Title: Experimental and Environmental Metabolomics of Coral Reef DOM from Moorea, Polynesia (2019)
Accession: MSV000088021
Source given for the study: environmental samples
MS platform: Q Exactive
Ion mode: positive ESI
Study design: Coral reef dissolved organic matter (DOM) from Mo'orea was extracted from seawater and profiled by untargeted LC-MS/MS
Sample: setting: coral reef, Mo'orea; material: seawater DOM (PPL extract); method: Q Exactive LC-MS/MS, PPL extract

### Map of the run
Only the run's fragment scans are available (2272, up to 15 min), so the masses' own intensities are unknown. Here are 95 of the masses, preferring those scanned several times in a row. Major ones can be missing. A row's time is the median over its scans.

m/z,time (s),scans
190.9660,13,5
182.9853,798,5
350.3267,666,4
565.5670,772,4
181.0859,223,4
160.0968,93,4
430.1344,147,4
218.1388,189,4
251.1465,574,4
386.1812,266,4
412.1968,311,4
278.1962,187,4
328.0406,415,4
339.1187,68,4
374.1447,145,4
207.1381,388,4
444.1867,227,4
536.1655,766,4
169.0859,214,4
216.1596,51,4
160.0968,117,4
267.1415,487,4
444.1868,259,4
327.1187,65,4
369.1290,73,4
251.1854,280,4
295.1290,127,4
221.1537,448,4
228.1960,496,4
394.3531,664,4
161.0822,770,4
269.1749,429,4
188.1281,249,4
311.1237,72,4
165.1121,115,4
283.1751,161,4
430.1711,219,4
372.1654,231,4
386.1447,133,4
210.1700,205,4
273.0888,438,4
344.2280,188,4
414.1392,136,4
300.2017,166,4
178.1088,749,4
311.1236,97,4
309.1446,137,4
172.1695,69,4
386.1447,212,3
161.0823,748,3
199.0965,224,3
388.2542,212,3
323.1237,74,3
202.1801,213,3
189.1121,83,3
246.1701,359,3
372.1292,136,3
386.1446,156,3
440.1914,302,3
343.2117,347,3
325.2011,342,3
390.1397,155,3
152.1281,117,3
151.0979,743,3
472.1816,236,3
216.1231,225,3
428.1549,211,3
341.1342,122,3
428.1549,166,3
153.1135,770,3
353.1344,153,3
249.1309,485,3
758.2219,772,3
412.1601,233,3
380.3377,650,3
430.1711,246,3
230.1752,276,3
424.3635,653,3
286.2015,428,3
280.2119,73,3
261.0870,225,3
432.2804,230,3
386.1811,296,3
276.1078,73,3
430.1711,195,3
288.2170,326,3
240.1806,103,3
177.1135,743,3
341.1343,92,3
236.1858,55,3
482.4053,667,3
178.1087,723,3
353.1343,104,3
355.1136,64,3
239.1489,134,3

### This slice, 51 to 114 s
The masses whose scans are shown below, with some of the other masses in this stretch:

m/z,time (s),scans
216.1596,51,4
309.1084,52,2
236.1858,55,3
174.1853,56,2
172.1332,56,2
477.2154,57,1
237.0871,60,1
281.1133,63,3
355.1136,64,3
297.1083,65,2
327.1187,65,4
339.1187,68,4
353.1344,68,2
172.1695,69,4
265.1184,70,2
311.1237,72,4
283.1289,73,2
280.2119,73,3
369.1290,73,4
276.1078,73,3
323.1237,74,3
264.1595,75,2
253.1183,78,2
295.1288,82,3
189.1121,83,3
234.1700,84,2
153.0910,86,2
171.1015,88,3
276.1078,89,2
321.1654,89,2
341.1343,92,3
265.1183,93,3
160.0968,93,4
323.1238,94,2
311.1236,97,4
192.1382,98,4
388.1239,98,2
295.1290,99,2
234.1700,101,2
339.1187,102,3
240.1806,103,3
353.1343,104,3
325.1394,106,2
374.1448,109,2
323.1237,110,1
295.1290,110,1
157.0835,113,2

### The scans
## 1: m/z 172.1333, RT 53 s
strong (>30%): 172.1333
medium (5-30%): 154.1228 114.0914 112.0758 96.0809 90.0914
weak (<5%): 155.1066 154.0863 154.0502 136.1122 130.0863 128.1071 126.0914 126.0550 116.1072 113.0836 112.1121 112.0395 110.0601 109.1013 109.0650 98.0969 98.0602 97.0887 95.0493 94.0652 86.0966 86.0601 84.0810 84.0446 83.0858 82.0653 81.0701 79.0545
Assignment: Ion formula C9H18NO2+; adduct and structure open. This scan alone may not settle the call.
Peaks:
- 79.0545 C6H7+
- 81.0701 C6H9+ loss of C3H9NO2
- 82.0653 C5H8N+ loss of C4H10O2
- 83.0858 C6H11+ loss of C3H7NO2
- 84.0446 C4H6NO+ loss of C5H12O
- 84.0810 C5H10N+ loss of C4H8O2
- 86.0601 C4H8NO+ loss of C5H10O
- 86.0966 C5H12N+ loss of C4H6O2
- 90.0914 C4H12NO+ loss of C5H6O
- 94.0652 C6H8N+
- 95.0493 C6H7O+
- 96.0809 C6H10N+ loss of C3H8O2
- 98.0602 C5H8NO+ loss of C4H10O
- 98.0969 C6H12N+ loss of C3H6O2
- 109.0650 C7H9O+
- 109.1013 C8H13+ loss of CH5NO2
- 110.0601 C6H8NO+
- 112.0758 C6H10NO+ loss of C3H8O
- 112.1121 C7H14N+ loss of C2H4O2
- 114.0914 C6H12NO+ loss of C3H6O
- 116.1072 C6H14NO+ loss of C3H4O
- 126.0914 C7H12NO+ loss of C2H6O
- 128.1071 C7H14NO+ loss of C2H4O
- 130.0863 C6H12NO2+ loss of C3H6
- 136.1122 C9H14N+ loss of 2 H2O
- 154.1228 C9H16NO+ loss of H2O
- 155.1066 C9H15O2+ loss of NH3
- 172.1333 C9H18NO2+ (precursor)

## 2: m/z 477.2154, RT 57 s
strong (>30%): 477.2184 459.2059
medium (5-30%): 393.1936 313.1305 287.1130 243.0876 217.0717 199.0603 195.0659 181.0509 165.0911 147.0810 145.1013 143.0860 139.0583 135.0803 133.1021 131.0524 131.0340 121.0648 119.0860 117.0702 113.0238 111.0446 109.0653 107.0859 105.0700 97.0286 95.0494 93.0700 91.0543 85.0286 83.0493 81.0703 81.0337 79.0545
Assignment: Neutral losses: H2O to 459.2059. Small ions: 165.0911 C10H13O2+, 145.1013 C11H13+, 143.0860 C11H11+, 135.0803 C9H11O+, 131.0340 C5H7O4+, 121.0648 C8H9O+, 119.0860 C9H11+, 117.0702 C9H9+, 113.0238 C5H5O3+, 111.0446 C6H7O2+, 109.0653 C7H9O+, 107.0859 C8H11+, 105.0700 C8H9+, 97.0286 C5H5O2+, 95.0494 C6H7O+, 93.0700 C7H9+, 91.0543 C7H7+, 85.0286 C4H5O2+, 83.0493 C5H7O+, 81.0703 C6H9+, 81.0337 C5H5O+, 79.0545 C6H7+. Formula candidates: C22H37O9S+, score 0.37.

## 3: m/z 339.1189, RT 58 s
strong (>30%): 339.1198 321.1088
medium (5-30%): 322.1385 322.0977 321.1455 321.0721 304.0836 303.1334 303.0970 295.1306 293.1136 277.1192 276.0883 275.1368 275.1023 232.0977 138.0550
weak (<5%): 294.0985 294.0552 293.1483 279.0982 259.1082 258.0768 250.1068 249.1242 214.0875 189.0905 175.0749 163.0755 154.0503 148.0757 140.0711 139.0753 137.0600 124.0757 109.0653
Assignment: Likely formula C15H18N2O7 ([M+H]+, ion C15H19N2O7+).
Peaks:
- 109.0653 C7H9O+
- 124.0757 C7H10NO+
- 137.0600 C8H9O2+
- 138.0550 C7H8NO2+
- 139.0753 C8H11O2+
- 140.0711 C7H10NO2+ loss of C8H9NO5
- 148.0757 C9H10NO+ loss of C6H9NO6
- 154.0503 C7H8NO3+ loss of C8H11NO4
- 163.0755 C10H11O2+ loss of C5H8N2O5
- 175.0749 C11H11O2+ loss of C4H8N2O5
- 189.0905 C12H13O2+ loss of C3H6N2O5
- 232.0977 C13H14NO3+ loss of C2H5NO4
- 249.1242 C13H17N2O3+ loss of C2H2O4
- 250.1068 C13H16NO4+ loss of C2H3NO3
- 258.0768 C14H12NO4+
- 259.1082 C14H15N2O3+ loss of CH4O4
- 275.1023 C14H15N2O4+ loss of CH2O2 + H2O
- 277.1192 C14H17N2O4+ loss of CH2O3
- 279.0982 C13H15N2O5+ loss of C2H4O2
- 293.1136 C14H17N2O5+ loss of CH2O2
- 303.0970 C15H15N2O5+ loss of 2 H2O
- 321.1088 C15H17N2O6+ loss of H2O
- 339.1198 C15H19N2O7+ (precursor)

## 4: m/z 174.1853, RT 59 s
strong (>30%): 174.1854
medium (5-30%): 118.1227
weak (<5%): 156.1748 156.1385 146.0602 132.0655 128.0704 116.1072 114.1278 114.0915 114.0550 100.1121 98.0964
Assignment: Likely formula C10H23NO ([M+H]+, ion C10H24NO+). Class: Organonitrogen compounds.
Peaks:
- 100.1121 C6H14N+ loss of C4H10O
- 114.1278 C7H16N+ loss of C3H8O
- 116.1072 C6H14NO+ loss of C4H10
- 118.1227 C6H16NO+ loss of C4H8
- 156.1748 C10H22N+ loss of H2O
- 174.1854 C10H24NO+ (precursor)
Chance of each structure for C10H23NO [M+H]+:
- 2-(dibutylamino)ethanol, CCCCN(CCO)CCCC, p=0.50
- not listed, p=0.50

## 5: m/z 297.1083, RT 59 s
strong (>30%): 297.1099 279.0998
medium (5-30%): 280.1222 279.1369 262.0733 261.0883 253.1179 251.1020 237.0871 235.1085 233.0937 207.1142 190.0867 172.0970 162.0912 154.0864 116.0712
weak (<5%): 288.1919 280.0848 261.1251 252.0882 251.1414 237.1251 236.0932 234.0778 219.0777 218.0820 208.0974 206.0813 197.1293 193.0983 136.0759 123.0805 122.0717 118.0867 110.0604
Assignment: Ion formula C13H17N2O6+; adduct and structure open.

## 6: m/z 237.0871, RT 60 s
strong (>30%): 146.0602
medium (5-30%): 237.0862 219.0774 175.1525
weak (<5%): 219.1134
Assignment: Ion formula C11H13N2O4+; adduct and structure open. This scan alone may not settle the call.
Peaks:
- 146.0602 C9H8NO+ loss of C2H5NO3
- 219.0774 C11H11N2O3+ loss of H2O
- 237.0862 C11H13N2O4+ (precursor)
Chance of each structure for C11H12N2O4 [M+H]+:
- 3-(3-hydroxy-2-oxo-2,3-dihydro-1H-indol-3-yl)-alanine, NC(CC1(O)C(=O)Nc2ccccc21)C(=O)O, p=0.31
- O=C(O)C(Cc1c[nH]c2ccc(O)cc12)NO, p=0.05
- Formylkynurenine, NC(CC(=O)c1ccccc1NC=O)C(=O)O, p=0.04
- not listed, p=0.60

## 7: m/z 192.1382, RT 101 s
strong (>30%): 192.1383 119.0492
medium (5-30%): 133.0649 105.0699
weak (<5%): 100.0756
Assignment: Ion formula C12H18NO+; adduct and structure open. Class: Benzene and substituted derivatives.
Peaks:
- 100.0756 C5H10NO+ loss of C7H8
- 105.0699 C8H9+ loss of C4H9NO
- 119.0492 C8H7O+ loss of C4H11N
- 133.0649 C9H9O+ loss of C3H9N
- 192.1383 C12H18NO+ (precursor)

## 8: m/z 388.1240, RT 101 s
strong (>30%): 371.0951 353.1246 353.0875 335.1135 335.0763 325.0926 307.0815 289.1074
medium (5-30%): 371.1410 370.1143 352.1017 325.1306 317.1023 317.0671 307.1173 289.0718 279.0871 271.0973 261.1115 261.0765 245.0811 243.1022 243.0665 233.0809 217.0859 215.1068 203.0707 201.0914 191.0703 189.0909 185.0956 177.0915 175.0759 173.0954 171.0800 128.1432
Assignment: Likely formula C16H18O10 ([M+NH4]+, ion C16H22NO10+).
Peaks:
- 171.0800 C12H11O+
- 173.0954 C12H13O+
- 175.0759 C11H11O2+
- 177.0915 C11H13O2+
- 185.0956 C13H13O+
- 189.0909 C12H13O2+ loss of C4H9NO8
- 191.0703 C11H11O3+ loss of C5H11NO7
- 201.0914 C13H13O2+ loss of C3H9NO8
- 203.0707 C12H11O3+ loss of C4H11NO7
- 215.1068 C14H15O2+ loss of C2H7NO8
- 217.0859 C13H13O3+ loss of C3H9NO7
- 233.0809 C13H13O4+ loss of C3H9NO6
- 243.1022 C15H15O3+
- 245.0811 C14H13O4+
- 261.0765 C14H13O5+
- 261.1115 C15H17O4+ loss of CH5NO6
- 279.0871 C14H15O6+ loss of C2H7NO4
- 289.0718 C15H13O6+
- 307.0815 C15H15O7+
- 325.0926 C15H17O8+ loss of CH5NO2
- 335.0763 C16H15O8+ loss of 2 H2O + NH3
- 353.0875 C16H17O9+ loss of H2O + NH3
- 370.1143 C16H20NO9+ loss of H2O

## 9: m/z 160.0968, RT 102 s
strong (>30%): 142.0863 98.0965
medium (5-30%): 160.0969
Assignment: Likely formula C7H13NO3 ([M+H]+, ion C7H14NO3+).
Peaks:
- 98.0965 C6H12N+ loss of CH2O3
- 142.0863 C7H12NO2+ loss of H2O
- 160.0969 C7H14NO3+ (precursor)
Chance of each structure for C7H13NO3 [M+H]+:
- 7-amino-3-oxoheptanoic acid, NCCCCC(=O)CC(=O)O, p=0.10
- not listed, p=0.90

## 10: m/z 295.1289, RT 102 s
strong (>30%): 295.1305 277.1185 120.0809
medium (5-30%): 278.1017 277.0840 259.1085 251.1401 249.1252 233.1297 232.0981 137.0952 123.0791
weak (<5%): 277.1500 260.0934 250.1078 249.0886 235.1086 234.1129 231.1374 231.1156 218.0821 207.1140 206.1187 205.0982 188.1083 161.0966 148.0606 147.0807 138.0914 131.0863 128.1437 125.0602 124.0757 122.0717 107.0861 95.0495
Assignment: Ion formula C14H19N2O5+; adduct and structure open.
Peaks:
- 95.0495 C6H7O+
- 107.0861 C8H11+ loss of C6H8N2O5
- 120.0809 C8H10N+ loss of C6H9NO5
- 124.0757 C7H10NO+ loss of C7H9NO4
- 125.0602 C7H9O2+ loss of C7H10N2O3
- 131.0863 C10H11+ loss of C4H8N2O5
- 138.0914 C8H12NO+ loss of C6H7NO4
- 147.0807 C10H11O+ loss of C4H8N2O4
- 148.0606 C5H10NO4+ loss of C9H9NO
- 161.0966 C11H13O+ loss of C3H6N2O4
- 205.0982 C11H13N2O2+ loss of C3H6O3
- 218.0821 C12H12NO3+ loss of C2H7NO2
- 234.1129 C13H16NO3+ loss of CH3NO2
- 235.1086 C12H15N2O3+ loss of C2H4O2
- 250.1078 C13H16NO4+ loss of CH3NO
- 251.1401 C13H19N2O3+ loss of CO2
- 259.1085 C14H15N2O3+ loss of 2 H2O
- 277.1185 C14H17N2O4+ loss of H2O
- 278.1017 C14H16NO5+ loss of NH3
- 295.1305 C14H19N2O5+ (precursor)

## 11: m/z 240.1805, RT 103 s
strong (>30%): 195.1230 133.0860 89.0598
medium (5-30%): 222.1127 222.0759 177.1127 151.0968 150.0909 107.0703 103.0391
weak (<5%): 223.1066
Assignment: Likely formula C10H22O5 ([M+NH4]+, ion C10H26NO5+).
Peaks:
- 89.0598 C4H9O2+
- 103.0391 C4H7O3+
- 107.0703 C4H11O3+ loss of C6H15NO2
- 151.0968 C6H15O4+ loss of C4H11NO
- 177.1127 C8H17O4+
- 195.1230 C8H19O5+ loss of C2H7N
Chance of each structure for C10H22O5 [M+NH4]+:
- 3,6,9,12-Tetraoxatetradecan-1-ol, CCOCCOCCOCCOCCO, p=0.43
- not listed, p=0.57

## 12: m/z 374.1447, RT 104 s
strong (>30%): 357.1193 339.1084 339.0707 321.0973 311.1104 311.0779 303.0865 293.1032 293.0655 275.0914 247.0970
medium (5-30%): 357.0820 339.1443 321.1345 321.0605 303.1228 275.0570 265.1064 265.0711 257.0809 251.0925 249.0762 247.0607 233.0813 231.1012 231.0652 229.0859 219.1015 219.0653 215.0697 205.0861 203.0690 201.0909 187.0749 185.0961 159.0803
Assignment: Likely formula C16H20O9 ([M+NH4]+, ion C16H24NO9+).
Peaks:
- 159.0803 C11H11O+
- 185.0961 C13H13O+
- 187.0749 C12H11O2+
- 201.0909 C13H13O2+
- 205.0861 C12H13O3+ loss of C4H11NO6
- 215.0697 C13H11O3+
- 219.1015 C13H15O3+ loss of C3H9NO6
- 229.0859 C14H13O3+
- 231.0652 C13H11O4+
- 231.1012 C14H15O3+
- 233.0813 C13H13O4+
- 247.0607 C13H11O5+
- 247.0970 C14H15O4+
- 249.0762 C13H13O5+
- 251.0925 C13H15O5+ loss of C3H9NO4
- 257.0809 C15H13O4+
- 265.0711 C13H13O6+
- 265.1064 C14H17O5+ loss of C2H7NO4
- 275.0914 C15H15O5+
- 293.0655 C14H13O7+
- 293.1032 C15H17O6+
- 303.0865 C16H15O6+
- 321.0973 C16H17O7+ loss of 2 H2O + NH3
- 339.1084 C16H19O8+ loss of H2O + NH3
- 357.1193 C16H21O9+ loss of NH3

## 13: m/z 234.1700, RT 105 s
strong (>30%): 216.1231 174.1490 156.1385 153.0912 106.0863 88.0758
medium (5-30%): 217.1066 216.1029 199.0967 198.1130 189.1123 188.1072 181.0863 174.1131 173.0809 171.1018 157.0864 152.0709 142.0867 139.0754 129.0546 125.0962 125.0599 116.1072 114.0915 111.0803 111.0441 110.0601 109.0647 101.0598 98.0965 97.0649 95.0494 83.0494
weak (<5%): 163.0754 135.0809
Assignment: Ion formula C11H24NO4+; adduct and structure open.
Peaks:
- 83.0494 C5H7O+
- 88.0758 C4H10NO+ loss of C7H14O3
- 95.0494 C6H7O+
- 97.0649 C6H9O+
- 98.0965 C6H12N+ loss of C5H12O4
- 101.0598 C5H9O2+ loss of C6H15NO2
- 106.0863 C4H12NO2+ loss of C7H12O2
- 109.0647 C7H9O+
- 110.0601 C6H8NO+
- 111.0441 C6H7O2+
- 111.0803 C7H11O+
- 114.0915 C6H12NO+ loss of C5H12O3
- 116.1072 C6H14NO+ loss of C5H10O3
- 125.0599 C7H9O2+
- 125.0962 C8H13O+
- 135.0809 C9H11O+
- 139.0754 C8H11O2+
- 153.0912 C9H13O2+
- 156.1385 C9H18NO+ loss of C2H6O3
- 157.0864 C8H13O3+
- 171.1018 C9H15O3+
- 174.1131 C8H16NO3+ loss of C3H8O
- 174.1490 C9H20NO2+ loss of C2H4O2
- 189.1123 C9H17O4+ loss of C2H7N

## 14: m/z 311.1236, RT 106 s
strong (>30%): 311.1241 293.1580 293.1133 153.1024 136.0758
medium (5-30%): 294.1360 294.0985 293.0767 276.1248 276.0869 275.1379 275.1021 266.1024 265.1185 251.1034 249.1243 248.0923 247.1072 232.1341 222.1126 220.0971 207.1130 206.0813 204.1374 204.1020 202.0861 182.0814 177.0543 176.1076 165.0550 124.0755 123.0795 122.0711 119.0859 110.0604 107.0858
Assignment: Likely formula C14H18N2O6 ([M+H]+, ion C14H19N2O6+).
Peaks:
- 107.0858 C8H11+
- 110.0604 C6H8NO+
- 119.0859 C9H11+ loss of C5H8N2O6
- 124.0755 C7H10NO+ loss of C7H9NO5
- 136.0758 C8H10NO+ loss of C6H9NO5
- 153.1024 C8H13N2O+ loss of C6H6O5
- 165.0550 C9H9O3+ loss of C5H10N2O3
- 176.1076 C11H14NO+ loss of C3H5NO5
- 177.0543 C10H9O3+ loss of C4H10N2O3
- 182.0814 C9H12NO3+ loss of C5H7NO3
- 202.0861 C12H12NO2+ loss of C2H7NO4
- 204.1020 C12H14NO2+ loss of C2H5NO4
- 206.0813 C11H12NO3+ loss of C3H7NO3
- 207.1130 C11H15N2O2+ loss of C3H4O4
- 220.0971 C12H14NO3+ loss of C2H5NO3
- 222.1126 C12H16NO3+ loss of C2H3NO3
- 247.1072 C13H15N2O3+ loss of CH2O2 + H2O
- 248.0923 C13H14NO4+ loss of CH5NO2
- 249.1243 C13H17N2O3+ loss of CH2O3
- 251.1034 C12H15N2O4+ loss of C2H4O2
- 265.1185 C13H17N2O4+ loss of CH2O2
- 266.1024 C13H16NO5+ loss of CH3NO
- 275.1021 C14H15N2O4+ loss of 2 H2O
- 276.0869 C14H14NO5+ loss of H2O + NH3
- 293.1133 C14H17N2O5+ loss of H2O
- 311.1241 C14H19N2O6+ (precursor)

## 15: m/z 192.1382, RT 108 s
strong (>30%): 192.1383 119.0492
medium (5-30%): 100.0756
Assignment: Ion formula C12H18NO+; adduct and structure open. Class: Benzene and substituted derivatives.
Peaks:
- 100.0756 C5H10NO+ loss of C7H8
- 119.0492 C8H7O+ loss of C4H11N
- 192.1383 C12H18NO+ (precursor)

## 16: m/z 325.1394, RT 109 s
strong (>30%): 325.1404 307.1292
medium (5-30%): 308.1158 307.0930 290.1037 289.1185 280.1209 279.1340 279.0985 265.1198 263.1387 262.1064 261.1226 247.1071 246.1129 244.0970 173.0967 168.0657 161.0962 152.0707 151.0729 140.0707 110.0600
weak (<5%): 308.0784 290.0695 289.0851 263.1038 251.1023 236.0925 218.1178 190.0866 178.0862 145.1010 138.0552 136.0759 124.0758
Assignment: Ion formula C15H21N2O6+; adduct and structure open.
Peaks:
- 110.0600 C6H8NO+
- 124.0758 C7H10NO+
- 136.0759 C8H10NO+ loss of C7H11NO5
- 138.0552 C7H8NO2+ loss of C8H13NO4
- 140.0707 C7H10NO2+ loss of C8H11NO4
- 145.1010 C11H13+ loss of C4H8N2O6
- 152.0707 C8H10NO2+ loss of C7H11NO4
- 161.0962 C11H13O+ loss of C4H8N2O5
- 168.0657 C8H10NO3+ loss of C7H11NO3
- 173.0967 C12H13O+ loss of C3H8N2O5
- 178.0862 C10H12NO2+ loss of C5H9NO4
- 190.0866 C11H12NO2+ loss of C4H9NO4
- 218.1178 C13H16NO2+ loss of C2H5NO4
- 236.0925 C12H14NO4+ loss of C3H7NO2
- 244.0970 C14H14NO3+
- 246.1129 C14H16NO3+ loss of CH5NO3
- 247.1071 C13H15N2O3+ loss of C2H6O3
- 251.1023 C12H15N2O4+ loss of C3H6O2
- 263.1038 C13H15N2O4+ loss of C2H6O2
- 263.1387 C14H19N2O3+ loss of CH2O3
- 279.0985 C13H15N2O5+ loss of C2H6O
- 279.1340 C14H19N2O4+ loss of CH2O2
- 289.1185 C15H17N2O4+ loss of 2 H2O
- 307.1292 C15H19N2O5+ loss of H2O
- 325.1404 C15H21N2O6+ (precursor)

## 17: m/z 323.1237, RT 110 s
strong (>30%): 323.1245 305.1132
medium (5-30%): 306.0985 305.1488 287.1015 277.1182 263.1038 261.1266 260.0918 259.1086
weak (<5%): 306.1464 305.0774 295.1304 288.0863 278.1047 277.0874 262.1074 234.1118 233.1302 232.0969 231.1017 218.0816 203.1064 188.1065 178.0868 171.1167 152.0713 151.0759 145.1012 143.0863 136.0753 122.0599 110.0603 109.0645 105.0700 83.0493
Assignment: Ion formula C15H19N2O6+; adduct and structure open.
Peaks:
- 83.0493 C5H7O+
- 105.0700 C8H9+
- 109.0645 C7H9O+
- 110.0603 C6H8NO+
- 122.0599 C7H8NO+
- 136.0753 C8H10NO+ loss of C7H9NO5
- 143.0863 C11H11+ loss of C4H8N2O6
- 145.1012 C11H13+ loss of C4H6N2O6
- 151.0759 C9H11O2+ loss of C6H8N2O4
- 152.0713 C8H10NO2+ loss of C7H9NO4
- 171.1167 C13H15+ loss of C2H4N2O6
- 178.0868 C10H12NO2+ loss of C5H7NO4
- 188.1065 C12H14NO+ loss of C3H5NO5
- 203.1064 C13H15O2+ loss of C2H4N2O4
- 218.0816 C12H12NO3+ loss of C3H7NO3
- 231.1017 C14H15O3+ loss of CH4N2O3
- 232.0969 C13H14NO3+ loss of C2H5NO3
- 234.1118 C13H16NO3+ loss of C2H3NO3
- 259.1086 C14H15N2O3+ loss of CH2O2 + H2O
- 260.0918 C14H14NO4+ loss of CH5NO2
- 262.1074 C14H16NO4+ loss of CH3NO2
- 263.1038 C13H15N2O4+ loss of C2H4O2
- 277.1182 C14H17N2O4+ loss of CH2O2
- 288.0863 C15H14NO5+ loss of H2O + NH3
- 305.1132 C15H17N2O5+ loss of H2O
- 323.1245 C15H19N2O6+ (precursor)

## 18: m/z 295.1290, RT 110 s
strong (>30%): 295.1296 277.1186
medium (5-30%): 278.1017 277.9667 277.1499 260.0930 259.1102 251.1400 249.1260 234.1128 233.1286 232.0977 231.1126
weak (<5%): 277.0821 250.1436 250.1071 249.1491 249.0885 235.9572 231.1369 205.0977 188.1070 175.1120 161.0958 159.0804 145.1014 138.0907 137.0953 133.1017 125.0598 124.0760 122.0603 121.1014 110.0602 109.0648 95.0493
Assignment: Ion formula C14H19N2O5+; adduct and structure open.
Peaks:
- 95.0493 C6H7O+
- 109.0648 C7H9O+ loss of C7H10N2O4
- 110.0602 C6H8NO+ loss of C8H11NO4
- 121.1014 C9H13+ loss of C5H6N2O5
- 122.0603 C7H8NO+ loss of C7H11NO4
- 124.0760 C7H10NO+ loss of C7H9NO4
- 125.0598 C7H9O2+ loss of C7H10N2O3
- 133.1017 C10H13+ loss of C4H6N2O5
- 137.0953 C9H13O+ loss of C5H6N2O4
- 138.0907 C8H12NO+ loss of C6H7NO4
- 145.1014 C11H13+ loss of C3H6N2O5
- 159.0804 C11H11O+ loss of C3H8N2O4
- 161.0958 C11H13O+ loss of C3H6N2O4
- 175.1120 C12H15O+ loss of C2H4N2O4
- 188.1070 C12H14NO+ loss of C2H5NO4
- 205.0977 C11H13N2O2+ loss of C3H6O3
- 231.1126 C13H15N2O2+ loss of CH2O2 + H2O
- 232.0977 C13H14NO3+ loss of CH5NO2
- 233.1286 C13H17N2O2+ loss of CH2O3
- 234.1128 C13H16NO3+ loss of CH3NO2
- 250.1071 C13H16NO4+ loss of CH3NO
- 251.1400 C13H19N2O3+ loss of CO2
- 277.1186 C14H17N2O4+ loss of H2O
- 278.1017 C14H16NO5+ loss of NH3
- 295.1296 C14H19N2O5+ (precursor)

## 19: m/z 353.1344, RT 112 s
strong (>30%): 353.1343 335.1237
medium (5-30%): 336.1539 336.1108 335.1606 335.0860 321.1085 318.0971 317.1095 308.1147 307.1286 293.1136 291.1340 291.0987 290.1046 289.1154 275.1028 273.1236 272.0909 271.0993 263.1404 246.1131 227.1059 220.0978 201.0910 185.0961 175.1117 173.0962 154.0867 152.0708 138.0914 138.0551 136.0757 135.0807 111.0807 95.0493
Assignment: Ion formula C16H21N2O7+; adduct and structure open.
Peaks:
- 95.0493 C6H7O+
- 111.0807 C7H11O+
- 135.0807 C9H11O+
- 136.0757 C8H10NO+
- 138.0551 C7H8NO2+
- 138.0914 C8H12NO+
- 152.0708 C8H10NO2+
- 154.0867 C8H12NO2+ loss of C8H9NO5
- 173.0962 C12H13O+ loss of C4H8N2O6
- 175.1117 C12H15O+ loss of C4H6N2O6
- 185.0961 C13H13O+ loss of C3H8N2O6
- 201.0910 C13H13O2+ loss of C3H8N2O5
- 220.0978 C12H14NO3+ loss of C4H7NO4
- 227.1059 C15H15O2+ loss of CH6N2O5
- 246.1131 C14H16NO3+ loss of C2H5NO4
- 273.1236 C15H17N2O3+ loss of CH4O4
- 275.1028 C14H15N2O4+ loss of C2H6O3
- 289.1154 C12H19NO7+•
- 291.0987 C14H15N2O5+ loss of C2H6O2
- 291.1340 C15H19N2O4+ loss of CH2O3
- 293.1136 C14H17N2O5+ loss of C2H4O2
- 307.1286 C15H19N2O5+ loss of CH2O2
- 318.0971 C16H16NO6+ loss of H2O + NH3
- 321.1085 C15H17N2O6+ loss of CH4O
- 335.1237 C16H19N2O6+ loss of H2O
- 353.1343 C16H21N2O7+ (precursor)

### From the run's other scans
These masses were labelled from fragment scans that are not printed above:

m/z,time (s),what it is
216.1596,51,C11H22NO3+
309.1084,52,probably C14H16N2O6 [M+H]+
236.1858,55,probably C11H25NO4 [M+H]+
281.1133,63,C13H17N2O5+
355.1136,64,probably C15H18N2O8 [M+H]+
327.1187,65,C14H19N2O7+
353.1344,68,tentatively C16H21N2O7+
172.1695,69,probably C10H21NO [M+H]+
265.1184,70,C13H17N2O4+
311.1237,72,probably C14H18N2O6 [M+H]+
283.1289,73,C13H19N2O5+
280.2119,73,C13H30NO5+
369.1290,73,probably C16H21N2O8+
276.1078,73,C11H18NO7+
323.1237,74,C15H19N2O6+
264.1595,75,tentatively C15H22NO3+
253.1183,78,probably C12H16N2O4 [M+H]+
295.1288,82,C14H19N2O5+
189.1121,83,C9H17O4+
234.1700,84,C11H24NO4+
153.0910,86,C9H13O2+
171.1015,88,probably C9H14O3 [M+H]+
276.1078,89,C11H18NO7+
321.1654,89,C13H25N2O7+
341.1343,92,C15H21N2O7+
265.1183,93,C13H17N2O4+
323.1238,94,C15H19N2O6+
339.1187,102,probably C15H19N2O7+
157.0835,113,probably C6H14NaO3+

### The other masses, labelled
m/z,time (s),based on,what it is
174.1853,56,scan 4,probably C10H23NO [M+H]+
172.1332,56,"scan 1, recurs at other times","probably C9H18NO2+ (perhaps background, or a peak's tail)"
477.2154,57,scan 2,unassigned
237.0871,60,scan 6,probably C11H13N2O4+
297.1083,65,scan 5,probably C13H17N2O6+
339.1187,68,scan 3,probably C15H18N2O7 [M+H]+
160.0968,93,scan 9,probably C7H13NO3 [M+H]+
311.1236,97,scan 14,probably C14H18N2O6 [M+H]+
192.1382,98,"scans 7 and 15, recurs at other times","C12H18NO+ (perhaps background, or a peak's tail)"
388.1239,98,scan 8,probably C16H18O10 [M+NH4]+
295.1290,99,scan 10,C14H19N2O5+
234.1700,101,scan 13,C11H24NO4+
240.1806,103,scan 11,probably C10H22O5 [M+NH4]+
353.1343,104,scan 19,C16H21N2O7+
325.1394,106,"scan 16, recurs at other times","C15H21N2O6+ (perhaps background, or a peak's tail)"
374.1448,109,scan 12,probably C16H20O9 [M+NH4]+
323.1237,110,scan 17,C15H19N2O6+
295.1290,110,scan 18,C14H19N2O5+